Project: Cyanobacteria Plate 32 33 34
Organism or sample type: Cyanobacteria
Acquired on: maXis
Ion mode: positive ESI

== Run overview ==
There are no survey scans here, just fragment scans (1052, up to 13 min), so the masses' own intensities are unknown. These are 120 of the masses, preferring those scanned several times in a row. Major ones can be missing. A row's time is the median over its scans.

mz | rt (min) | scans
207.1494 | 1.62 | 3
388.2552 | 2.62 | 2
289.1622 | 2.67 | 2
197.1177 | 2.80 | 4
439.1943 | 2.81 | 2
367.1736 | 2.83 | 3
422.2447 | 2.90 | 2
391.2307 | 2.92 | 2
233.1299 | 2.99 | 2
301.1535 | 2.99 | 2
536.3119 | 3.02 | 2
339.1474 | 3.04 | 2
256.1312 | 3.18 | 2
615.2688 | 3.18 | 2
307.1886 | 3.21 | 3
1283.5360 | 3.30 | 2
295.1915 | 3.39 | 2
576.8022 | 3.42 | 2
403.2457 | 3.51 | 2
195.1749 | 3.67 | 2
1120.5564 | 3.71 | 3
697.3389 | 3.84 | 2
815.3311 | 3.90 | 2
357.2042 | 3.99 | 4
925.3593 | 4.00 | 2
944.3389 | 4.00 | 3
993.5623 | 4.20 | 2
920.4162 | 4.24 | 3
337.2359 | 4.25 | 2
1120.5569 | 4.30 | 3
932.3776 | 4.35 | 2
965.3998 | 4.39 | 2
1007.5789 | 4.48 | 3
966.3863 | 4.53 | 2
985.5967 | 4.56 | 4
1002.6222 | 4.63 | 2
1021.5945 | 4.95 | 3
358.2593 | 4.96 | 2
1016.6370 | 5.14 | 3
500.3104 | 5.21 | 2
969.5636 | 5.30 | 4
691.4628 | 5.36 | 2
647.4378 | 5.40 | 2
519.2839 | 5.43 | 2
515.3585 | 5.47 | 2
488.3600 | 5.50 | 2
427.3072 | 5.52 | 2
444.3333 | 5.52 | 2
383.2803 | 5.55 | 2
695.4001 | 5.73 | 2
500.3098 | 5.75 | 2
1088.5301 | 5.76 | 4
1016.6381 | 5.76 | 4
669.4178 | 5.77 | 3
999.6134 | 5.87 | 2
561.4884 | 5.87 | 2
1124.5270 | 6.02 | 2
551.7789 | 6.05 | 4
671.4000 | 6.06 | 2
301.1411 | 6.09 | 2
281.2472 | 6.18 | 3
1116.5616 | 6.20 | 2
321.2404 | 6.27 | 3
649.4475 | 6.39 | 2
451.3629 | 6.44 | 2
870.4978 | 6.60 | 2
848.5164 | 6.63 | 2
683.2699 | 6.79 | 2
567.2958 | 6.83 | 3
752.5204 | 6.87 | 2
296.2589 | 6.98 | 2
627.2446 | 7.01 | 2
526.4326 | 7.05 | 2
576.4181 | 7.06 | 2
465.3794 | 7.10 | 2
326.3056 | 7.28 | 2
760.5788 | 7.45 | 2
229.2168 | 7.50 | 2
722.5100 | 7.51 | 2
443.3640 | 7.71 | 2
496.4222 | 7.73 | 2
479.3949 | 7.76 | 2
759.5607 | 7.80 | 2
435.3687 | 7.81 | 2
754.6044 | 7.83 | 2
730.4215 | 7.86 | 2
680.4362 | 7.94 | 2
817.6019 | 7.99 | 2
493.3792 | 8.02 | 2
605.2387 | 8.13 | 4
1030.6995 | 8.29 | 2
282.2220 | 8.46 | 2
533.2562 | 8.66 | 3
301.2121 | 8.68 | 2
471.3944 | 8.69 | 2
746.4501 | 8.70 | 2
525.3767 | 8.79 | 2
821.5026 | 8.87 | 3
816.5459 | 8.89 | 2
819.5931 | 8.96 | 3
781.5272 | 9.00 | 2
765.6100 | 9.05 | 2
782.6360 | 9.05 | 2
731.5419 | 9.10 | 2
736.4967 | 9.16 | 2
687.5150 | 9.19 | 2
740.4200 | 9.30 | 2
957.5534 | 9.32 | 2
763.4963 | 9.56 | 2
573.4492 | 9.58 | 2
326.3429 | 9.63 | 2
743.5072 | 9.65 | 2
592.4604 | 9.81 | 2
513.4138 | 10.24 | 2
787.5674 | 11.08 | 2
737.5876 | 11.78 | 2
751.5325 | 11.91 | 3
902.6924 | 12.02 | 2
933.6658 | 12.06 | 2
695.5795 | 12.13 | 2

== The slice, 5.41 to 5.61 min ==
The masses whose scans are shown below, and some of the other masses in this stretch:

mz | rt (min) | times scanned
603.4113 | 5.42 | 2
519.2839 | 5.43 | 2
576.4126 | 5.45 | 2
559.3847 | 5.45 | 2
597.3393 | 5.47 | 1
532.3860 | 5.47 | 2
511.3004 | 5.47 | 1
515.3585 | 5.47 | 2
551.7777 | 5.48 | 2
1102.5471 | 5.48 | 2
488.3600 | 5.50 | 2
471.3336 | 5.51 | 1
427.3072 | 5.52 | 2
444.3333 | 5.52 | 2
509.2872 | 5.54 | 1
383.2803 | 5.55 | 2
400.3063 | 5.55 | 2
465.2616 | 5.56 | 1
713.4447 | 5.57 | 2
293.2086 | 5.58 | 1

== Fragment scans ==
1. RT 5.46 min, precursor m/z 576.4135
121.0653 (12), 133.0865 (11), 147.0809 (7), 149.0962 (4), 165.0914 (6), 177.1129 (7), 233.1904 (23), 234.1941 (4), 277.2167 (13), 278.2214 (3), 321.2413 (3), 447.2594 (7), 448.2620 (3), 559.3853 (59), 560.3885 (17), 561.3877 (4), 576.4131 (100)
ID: Likely Anapoe-X-114, CC(C)(C)CC(C)(C)c1ccc(OCCOCCOCCOCCOCCOCCOCCOCCO)cc1 (C30H54O9, [M+NH4]+). (p = 0.74). Class: Benzene and substituted derivatives.
Annotated peaks:
  121.0653 C8H9O+
  133.0865 C6H13O3+ (*CCOCCOCCO)
  147.0809 C10H11O+
  149.0962 C10H13O+
  165.0914 C10H13O2+
  177.1129 C8H17O4+ (*CCOCCOCCOCCO)
  233.1904 C16H25O+ (*CCOc1ccc(C(C)(C)CC(C)(C)C)cc1)
  277.2167 C18H29O2+ (*CCOCCOc1ccc(C(C)(C)CC(C)(C)C)cc1)
  447.2594 C22H39O9+ (*c1ccc(OCCOCCOCCOCCOCCOCCOCCOCCO)cc1)
  559.3853 C30H55O9+ (loss of NH3)
  576.4131 C30H58NO9+ (precursor)
Candidates for C30H54O9 [M+NH4]+, with the chance of each:
  Anapoe-X-114, CC(C)(C)CC(C)(C)c1ccc(OCCOCCOCCOCCOCCOCCOCCOCCO)cc1 (74%)
  CCCCCCCCc1ccc(OCCOCCOCCOCCOCCOCCOCCOCCO)cc1 (4%)
  something else (22%)

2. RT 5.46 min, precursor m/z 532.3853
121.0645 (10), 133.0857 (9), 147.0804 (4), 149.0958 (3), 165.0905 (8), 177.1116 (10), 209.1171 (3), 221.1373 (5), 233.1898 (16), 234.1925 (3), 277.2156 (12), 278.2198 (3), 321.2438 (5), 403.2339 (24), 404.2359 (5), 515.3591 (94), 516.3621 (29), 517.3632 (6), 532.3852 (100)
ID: Likely CC(C)(C)CC(C)(C)c1ccc(OCCOCCOCCOCCOCCOCCOCCO)cc1 (C28H50O8, [M+NH4]+). (p = 0.75). Class: Benzene and substituted derivatives.
Annotated peaks:
  121.0645 C8H9O+
  147.0804 C10H11O+
  165.0905 C10H13O2+
  233.1898 C16H25O+ (*CCOc1ccc(C(C)(C)CC(C)(C)C)cc1)
  277.2156 C18H29O2+ (*CCOCCOc1ccc(C(C)(C)CC(C)(C)C)cc1)
  403.2339 C20H35O8+ (*c1ccc(OCCOCCOCCOCCOCCOCCOCCO)cc1)
  515.3591 C28H51O8+ (loss of NH3)
  532.3852 C28H54NO8+ (precursor)
Candidates for C28H50O8 [M+NH4]+, with the chance of each:
  CC(C)(C)CC(C)(C)c1ccc(OCCOCCOCCOCCOCCOCCOCCO)cc1 (75%)
  CCCCCC(C)(C)c1ccc(OCCOCCOCCOCCOCCOCCOCCO)cc1 (4%)
  something else (21%)

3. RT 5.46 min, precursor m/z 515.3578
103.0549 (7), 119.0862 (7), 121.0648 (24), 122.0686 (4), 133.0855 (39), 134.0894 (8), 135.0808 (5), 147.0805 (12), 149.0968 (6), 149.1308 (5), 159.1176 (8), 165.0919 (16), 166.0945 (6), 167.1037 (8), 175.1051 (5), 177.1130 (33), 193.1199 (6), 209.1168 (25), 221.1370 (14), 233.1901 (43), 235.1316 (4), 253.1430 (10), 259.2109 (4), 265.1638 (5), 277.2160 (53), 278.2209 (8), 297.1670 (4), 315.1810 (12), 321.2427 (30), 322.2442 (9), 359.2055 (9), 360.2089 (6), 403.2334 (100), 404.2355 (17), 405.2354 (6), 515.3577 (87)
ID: Appears at about the same time as scan 2, and the two masses fit one molecule, C28H50O8, as [M+NH4]+ there and [M+H]+ here. [M+H]+ of C28H50O8; best candidate, uncertain: CC(C)(C)CC(C)(C)c1ccc(OCCOCCOCCOCCOCCOCCOCCO)cc1. (p = 0.62). Class: Benzene and substituted derivatives.
Annotated peaks:
  103.0549 C8H7+
  119.0862 C9H11+
  121.0648 C8H9O+
  135.0808 C9H11O+
  147.0805 C10H11O+
  149.0968 C10H13O+
  159.1176 C12H15+
  165.0919 C10H13O2+
  209.1168 C12H17O3+
  233.1901 C16H25O+
  235.1316 C14H19O3+
  253.1430 C14H21O4+
  265.1638 C12H25O6+
  277.2160 C18H29O2+
  315.1810 C16H27O6+
  321.2427 C20H33O3+
  359.2055 C18H31O7+
  403.2334 C20H35O8+
  515.3577 C28H51O8+ (precursor)
Candidates for C28H50O8 [M+H]+, with the chance of each:
  CC(C)(C)CC(C)(C)c1ccc(OCCOCCOCCOCCOCCOCCOCCO)cc1 (62%)
  something else (38%)

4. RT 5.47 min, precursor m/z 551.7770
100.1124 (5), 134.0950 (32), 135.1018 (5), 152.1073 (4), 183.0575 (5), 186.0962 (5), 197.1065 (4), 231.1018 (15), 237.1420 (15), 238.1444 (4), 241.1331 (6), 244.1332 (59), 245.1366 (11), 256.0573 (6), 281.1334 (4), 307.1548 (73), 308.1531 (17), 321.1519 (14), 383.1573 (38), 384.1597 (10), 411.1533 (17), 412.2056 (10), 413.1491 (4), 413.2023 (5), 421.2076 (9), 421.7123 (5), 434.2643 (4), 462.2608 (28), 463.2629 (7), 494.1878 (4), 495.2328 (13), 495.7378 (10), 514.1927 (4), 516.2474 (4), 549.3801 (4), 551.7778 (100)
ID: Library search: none. Formula: undetermined. By mass alone: 152.1073 C9H14NO+, 135.1018 C6H15O3+, 100.1124 C6H14N+.

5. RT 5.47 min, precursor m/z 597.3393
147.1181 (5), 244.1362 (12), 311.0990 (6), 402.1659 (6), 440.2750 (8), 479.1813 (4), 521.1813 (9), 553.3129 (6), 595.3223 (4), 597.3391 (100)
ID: Elutes with scan 1, and together they fit one molecule, C30H54O9, as [M+NH4]+ there and [M+K]+ here. So this ion is probably C30H54KO9+.

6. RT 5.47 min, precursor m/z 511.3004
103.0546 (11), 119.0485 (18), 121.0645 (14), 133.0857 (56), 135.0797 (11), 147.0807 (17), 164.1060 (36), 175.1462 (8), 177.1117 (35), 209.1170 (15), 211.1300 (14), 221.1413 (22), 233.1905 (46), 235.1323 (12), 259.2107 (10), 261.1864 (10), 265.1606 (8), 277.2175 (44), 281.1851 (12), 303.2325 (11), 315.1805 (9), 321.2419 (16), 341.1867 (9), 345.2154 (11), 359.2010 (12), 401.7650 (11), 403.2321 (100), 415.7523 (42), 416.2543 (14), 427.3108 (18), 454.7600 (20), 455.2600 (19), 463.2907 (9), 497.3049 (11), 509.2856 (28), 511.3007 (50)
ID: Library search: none. Tentative formulas, best first: C26H43N2O8+ 0.08. By mass alone: 103.0546 C8H7+.

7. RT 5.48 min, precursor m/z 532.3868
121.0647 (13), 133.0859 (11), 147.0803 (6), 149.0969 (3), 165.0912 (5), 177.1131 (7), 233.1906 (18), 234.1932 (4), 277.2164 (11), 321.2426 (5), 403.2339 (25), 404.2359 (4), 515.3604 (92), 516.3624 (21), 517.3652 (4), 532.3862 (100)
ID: Likely CC(C)(C)CC(C)(C)c1ccc(OCCOCCOCCOCCOCCOCCOCCO)cc1 (C28H50O8, [M+NH4]+). (p = 0.76). Class: Benzene and substituted derivatives.
Annotated peaks:
  121.0647 C8H9O+
  147.0803 C10H11O+
  165.0912 C10H13O2+
  233.1906 C16H25O+ (*CCOc1ccc(C(C)(C)CC(C)(C)C)cc1)
  277.2164 C18H29O2+ (*CCOCCOc1ccc(C(C)(C)CC(C)(C)C)cc1)
  403.2339 C20H35O8+ (*c1ccc(OCCOCCOCCOCCOCCOCCOCCO)cc1)
  515.3604 C28H51O8+ (loss of NH3)
  532.3862 C28H54NO8+ (precursor)
Candidates for C28H50O8 [M+NH4]+, with the chance of each:
  CC(C)(C)CC(C)(C)c1ccc(OCCOCCOCCOCCOCCOCCOCCO)cc1 (76%)
  CCCCCC(C)(C)c1ccc(OCCOCCOCCOCCOCCOCCOCCO)cc1 (4%)
  something else (20%)

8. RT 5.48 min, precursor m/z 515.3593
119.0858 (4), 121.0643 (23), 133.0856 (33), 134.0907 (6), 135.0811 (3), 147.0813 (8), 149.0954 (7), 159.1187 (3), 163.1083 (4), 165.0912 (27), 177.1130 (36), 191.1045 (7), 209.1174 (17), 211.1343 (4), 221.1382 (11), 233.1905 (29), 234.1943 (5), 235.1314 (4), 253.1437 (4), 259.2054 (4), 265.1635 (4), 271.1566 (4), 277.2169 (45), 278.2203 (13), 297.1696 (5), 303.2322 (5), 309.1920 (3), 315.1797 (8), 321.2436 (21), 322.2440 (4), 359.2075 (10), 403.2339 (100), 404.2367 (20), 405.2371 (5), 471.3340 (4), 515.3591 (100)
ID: Comes out with scan 2, and together they fit one molecule, C28H50O8, as [M+NH4]+ there and [M+H]+ here. [M+H]+ of C28H50O8; best candidate, uncertain: CC(C)(C)CC(C)(C)c1ccc(OCCOCCOCCOCCOCCOCCOCCO)cc1. (p = 0.63). Class: Benzene and substituted derivatives.
Annotated peaks:
  119.0858 C9H11+
  121.0643 C8H9O+
  147.0813 C10H11O+
  149.0954 C10H13O+
  165.0912 C10H13O2+
  209.1174 C12H17O3+
  233.1905 C16H25O+
  277.2169 C18H29O2+
  297.1696 C16H25O5+
  315.1797 C16H27O6+
  321.2436 C20H33O3+
  359.2075 C18H31O7+
  403.2339 C20H35O8+
  515.3591 C28H51O8+ (precursor)
Candidates for C28H50O8 [M+H]+, with the chance of each:
  CC(C)(C)CC(C)(C)c1ccc(OCCOCCOCCOCCOCCOCCOCCO)cc1 (63%)
  something else (37%)

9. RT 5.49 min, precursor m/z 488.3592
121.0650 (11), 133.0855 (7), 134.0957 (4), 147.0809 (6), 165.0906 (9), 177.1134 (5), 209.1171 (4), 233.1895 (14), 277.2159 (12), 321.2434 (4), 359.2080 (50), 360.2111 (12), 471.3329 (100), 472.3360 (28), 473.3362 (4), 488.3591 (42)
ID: Likely CC(C)(C)CC(C)(C)c1ccc(OCCOCCOCCOCCOCCOCCO)cc1 (C26H46O7, [M+NH4]+). (p = 0.76). Class: Benzene and substituted derivatives.
Annotated peaks:
  121.0650 C8H9O+
  147.0809 C10H11O+
  165.0906 C10H13O2+
  233.1895 C16H25O+ (*CCOc1ccc(C(C)(C)CC(C)(C)C)cc1)
  359.2080 C18H31O7+ (*c1ccc(OCCOCCOCCOCCOCCOCCO)cc1)
  471.3329 C26H47O7+ (loss of NH3)
  488.3591 C26H50NO7+ (precursor)
Candidates for C26H46O7 [M+NH4]+, with the chance of each:
  CC(C)(C)CC(C)(C)c1ccc(OCCOCCOCCOCCOCCOCCO)cc1 (76%)
  something else (24%)

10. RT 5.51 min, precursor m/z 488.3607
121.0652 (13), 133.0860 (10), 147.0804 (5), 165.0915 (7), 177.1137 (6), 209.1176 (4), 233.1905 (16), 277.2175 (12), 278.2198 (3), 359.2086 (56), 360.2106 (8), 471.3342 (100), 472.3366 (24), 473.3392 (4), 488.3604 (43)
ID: Likely CC(C)(C)CC(C)(C)c1ccc(OCCOCCOCCOCCOCCOCCO)cc1 (C26H46O7, [M+NH4]+). (p = 0.77). Class: Benzene and substituted derivatives.
Annotated peaks:
  121.0652 C8H9O+
  147.0804 C10H11O+
  165.0915 C10H13O2+
  233.1905 C16H25O+ (*CCOc1ccc(C(C)(C)CC(C)(C)C)cc1)
  471.3342 C26H47O7+ (loss of NH3)
  488.3604 C26H50NO7+ (precursor)
Candidates for C26H46O7 [M+NH4]+, with the chance of each:
  CC(C)(C)CC(C)(C)c1ccc(OCCOCCOCCOCCOCCOCCO)cc1 (77%)
  something else (23%)

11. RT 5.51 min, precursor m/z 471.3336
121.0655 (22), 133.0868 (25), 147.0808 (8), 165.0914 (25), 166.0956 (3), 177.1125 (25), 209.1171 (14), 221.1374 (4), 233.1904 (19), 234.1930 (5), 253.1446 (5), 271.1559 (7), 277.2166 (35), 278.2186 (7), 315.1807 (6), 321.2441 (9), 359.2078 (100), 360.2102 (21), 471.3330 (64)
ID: Comes out with scan 9, and the two masses fit one molecule, C26H46O7, as [M+NH4]+ there and [M+H]+ here. [M+H]+ of C26H46O7; best candidate, uncertain: CC(C)(C)CC(C)(C)c1ccc(OCCOCCOCCOCCOCCOCCO)cc1. (p = 0.60). Class: Benzene and substituted derivatives.
Annotated peaks:
  121.0655 C8H9O+
  147.0808 C10H11O+
  165.0914 C10H13O2+
  209.1171 C12H17O3+
  233.1904 C16H25O+
  253.1446 C14H21O4+
  277.2166 C18H29O2+
  315.1807 C16H27O6+
  321.2441 C20H33O3+
  359.2078 C18H31O7+
  471.3330 C26H47O7+ (precursor)
Candidates for C26H46O7 [M+H]+, with the chance of each:
  CC(C)(C)CC(C)(C)c1ccc(OCCOCCOCCOCCOCCOCCO)cc1 (60%)
  something else (40%)

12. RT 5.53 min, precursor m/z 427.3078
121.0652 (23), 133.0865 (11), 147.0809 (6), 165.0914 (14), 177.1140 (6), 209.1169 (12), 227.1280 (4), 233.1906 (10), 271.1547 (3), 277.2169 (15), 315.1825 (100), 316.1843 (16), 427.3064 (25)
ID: The ion is C24H43O6+.

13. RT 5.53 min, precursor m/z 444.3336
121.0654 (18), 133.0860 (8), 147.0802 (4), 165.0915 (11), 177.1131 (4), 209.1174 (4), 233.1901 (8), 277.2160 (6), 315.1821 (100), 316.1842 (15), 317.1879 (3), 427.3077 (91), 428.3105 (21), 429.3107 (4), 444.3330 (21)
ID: The ion is C24H46NO6+.

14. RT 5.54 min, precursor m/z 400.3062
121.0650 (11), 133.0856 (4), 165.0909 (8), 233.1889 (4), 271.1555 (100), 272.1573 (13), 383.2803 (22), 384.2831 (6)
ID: [M+NH4]+ of C22H38O5; best candidate, uncertain: Triton X-45(n=4), CC(C)(C)CC(C)(C)c1ccc(OCCOCCOCCOCCO)cc1. (p = 0.68). Class: Benzene and substituted derivatives.
Annotated peaks:
  121.0650 C8H9O+
  165.0909 C10H13O2+
  271.1555 C14H23O5+
  383.2803 C22H39O5+ (loss of NH3)
Candidates for C22H38O5 [M+NH4]+, with the chance of each:
  Triton X-45(n=4), CC(C)(C)CC(C)(C)c1ccc(OCCOCCOCCOCCO)cc1 (68%)
  CCCCCC(C)(C)c1ccc(OCCOCCOCCOCCO)cc1 (3%)
  something else (29%)

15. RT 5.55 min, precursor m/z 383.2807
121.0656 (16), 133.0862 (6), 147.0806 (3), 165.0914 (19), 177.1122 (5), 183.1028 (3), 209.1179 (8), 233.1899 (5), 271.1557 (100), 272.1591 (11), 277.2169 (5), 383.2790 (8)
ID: Comes out with scan 14, and the two masses fit one molecule, C22H38O5, as [M+NH4]+ there and [M+H]+ here. So this ion is probably C22H39O5+.

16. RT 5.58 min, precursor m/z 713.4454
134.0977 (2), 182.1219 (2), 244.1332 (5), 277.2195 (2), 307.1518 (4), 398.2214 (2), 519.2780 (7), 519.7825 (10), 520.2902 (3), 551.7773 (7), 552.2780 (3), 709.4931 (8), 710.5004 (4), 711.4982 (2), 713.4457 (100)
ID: Best ion formula, uncertain: C36H66NaO12+. This ion alone may not settle the call.

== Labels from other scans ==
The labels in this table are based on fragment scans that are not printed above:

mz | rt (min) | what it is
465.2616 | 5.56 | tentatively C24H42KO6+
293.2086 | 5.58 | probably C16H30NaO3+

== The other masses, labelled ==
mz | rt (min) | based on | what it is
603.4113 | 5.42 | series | probably a PEG-type polymer or detergent, one of a series with steps of C2H4O
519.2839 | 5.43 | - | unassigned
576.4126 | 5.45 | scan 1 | likely Anapoe-X-114, C30H54O9 [M+NH4]+, usually a lab contaminant
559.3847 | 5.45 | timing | probably [M+H]+ of the molecule that gives 576.4126 (likely Anapoe-X-114), usually a lab contaminant
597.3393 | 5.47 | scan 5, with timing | probably [M+K]+ of the molecule that gives 576.4126 (likely Anapoe-X-114), usually a lab contaminant
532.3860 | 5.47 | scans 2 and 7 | likely CC(C)(C)CC(C)(C)c1ccc(OCCOCCOCCOCCOCCOCCOCCO)cc1, C28H50O8 [M+NH4]+, usually a lab contaminant
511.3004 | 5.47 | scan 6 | unassigned
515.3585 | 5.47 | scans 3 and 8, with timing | probably [M+H]+ of the molecule that gives 532.3860 (C28H50O8), usually a lab contaminant
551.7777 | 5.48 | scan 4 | unassigned
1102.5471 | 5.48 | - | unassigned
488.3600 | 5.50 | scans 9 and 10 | likely CC(C)(C)CC(C)(C)c1ccc(OCCOCCOCCOCCOCCOCCO)cc1, C26H46O7 [M+NH4]+, usually a lab contaminant
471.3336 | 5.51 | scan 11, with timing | probably [M+H]+ of the molecule that gives 488.3600 (C26H46O7), usually a lab contaminant
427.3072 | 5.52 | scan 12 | probably C24H43O6+, in a PEG-type series, so probably a contaminant
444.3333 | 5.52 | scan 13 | probably C24H46NO6+, in a PEG-type series, so probably a contaminant
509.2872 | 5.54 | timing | probably [M+K]+ of the molecule that gives 488.3600 (C26H46O7), usually a lab contaminant
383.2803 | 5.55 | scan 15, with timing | probably [M+H]+ of the molecule that gives 400.3063 (tentatively Triton X-45(n=4)), usually a lab contaminant
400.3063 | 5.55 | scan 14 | tentatively Triton X-45(n=4), C22H38O5 [M+NH4]+, usually a lab contaminant
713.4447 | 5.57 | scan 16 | tentatively C36H66NaO12+

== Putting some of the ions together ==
- At 5.45 min, 3 masses probably come from one molecule, likely Anapoe-X-114 (C30H54O9), usually a lab contaminant: 576.4126 [M+NH4]+, 559.3847 [M+H]+ and 597.3393 [M+K]+.
- At 5.47 min, 2 masses probably come from one molecule, likely CC(C)(C)CC(C)(C)c1ccc(OCCOCCOCCOCCOCCOCCOCCO)cc1 (C28H50O8), usually a lab contaminant: 532.3860 [M+NH4]+ and 515.3585 [M+H]+.
- At 5.50 min, 3 masses probably come from one molecule, likely CC(C)(C)CC(C)(C)c1ccc(OCCOCCOCCOCCOCCOCCO)cc1 (C26H46O7), usually a lab contaminant: 488.3600 [M+NH4]+, 471.3336 [M+H]+ and 509.2872 [M+K]+.
- At 5.55 min, 2 masses probably come from one molecule, tentatively Triton X-45(n=4) (C22H38O5), usually a lab contaminant: 400.3063 [M+NH4]+ and 383.2803 [M+H]+.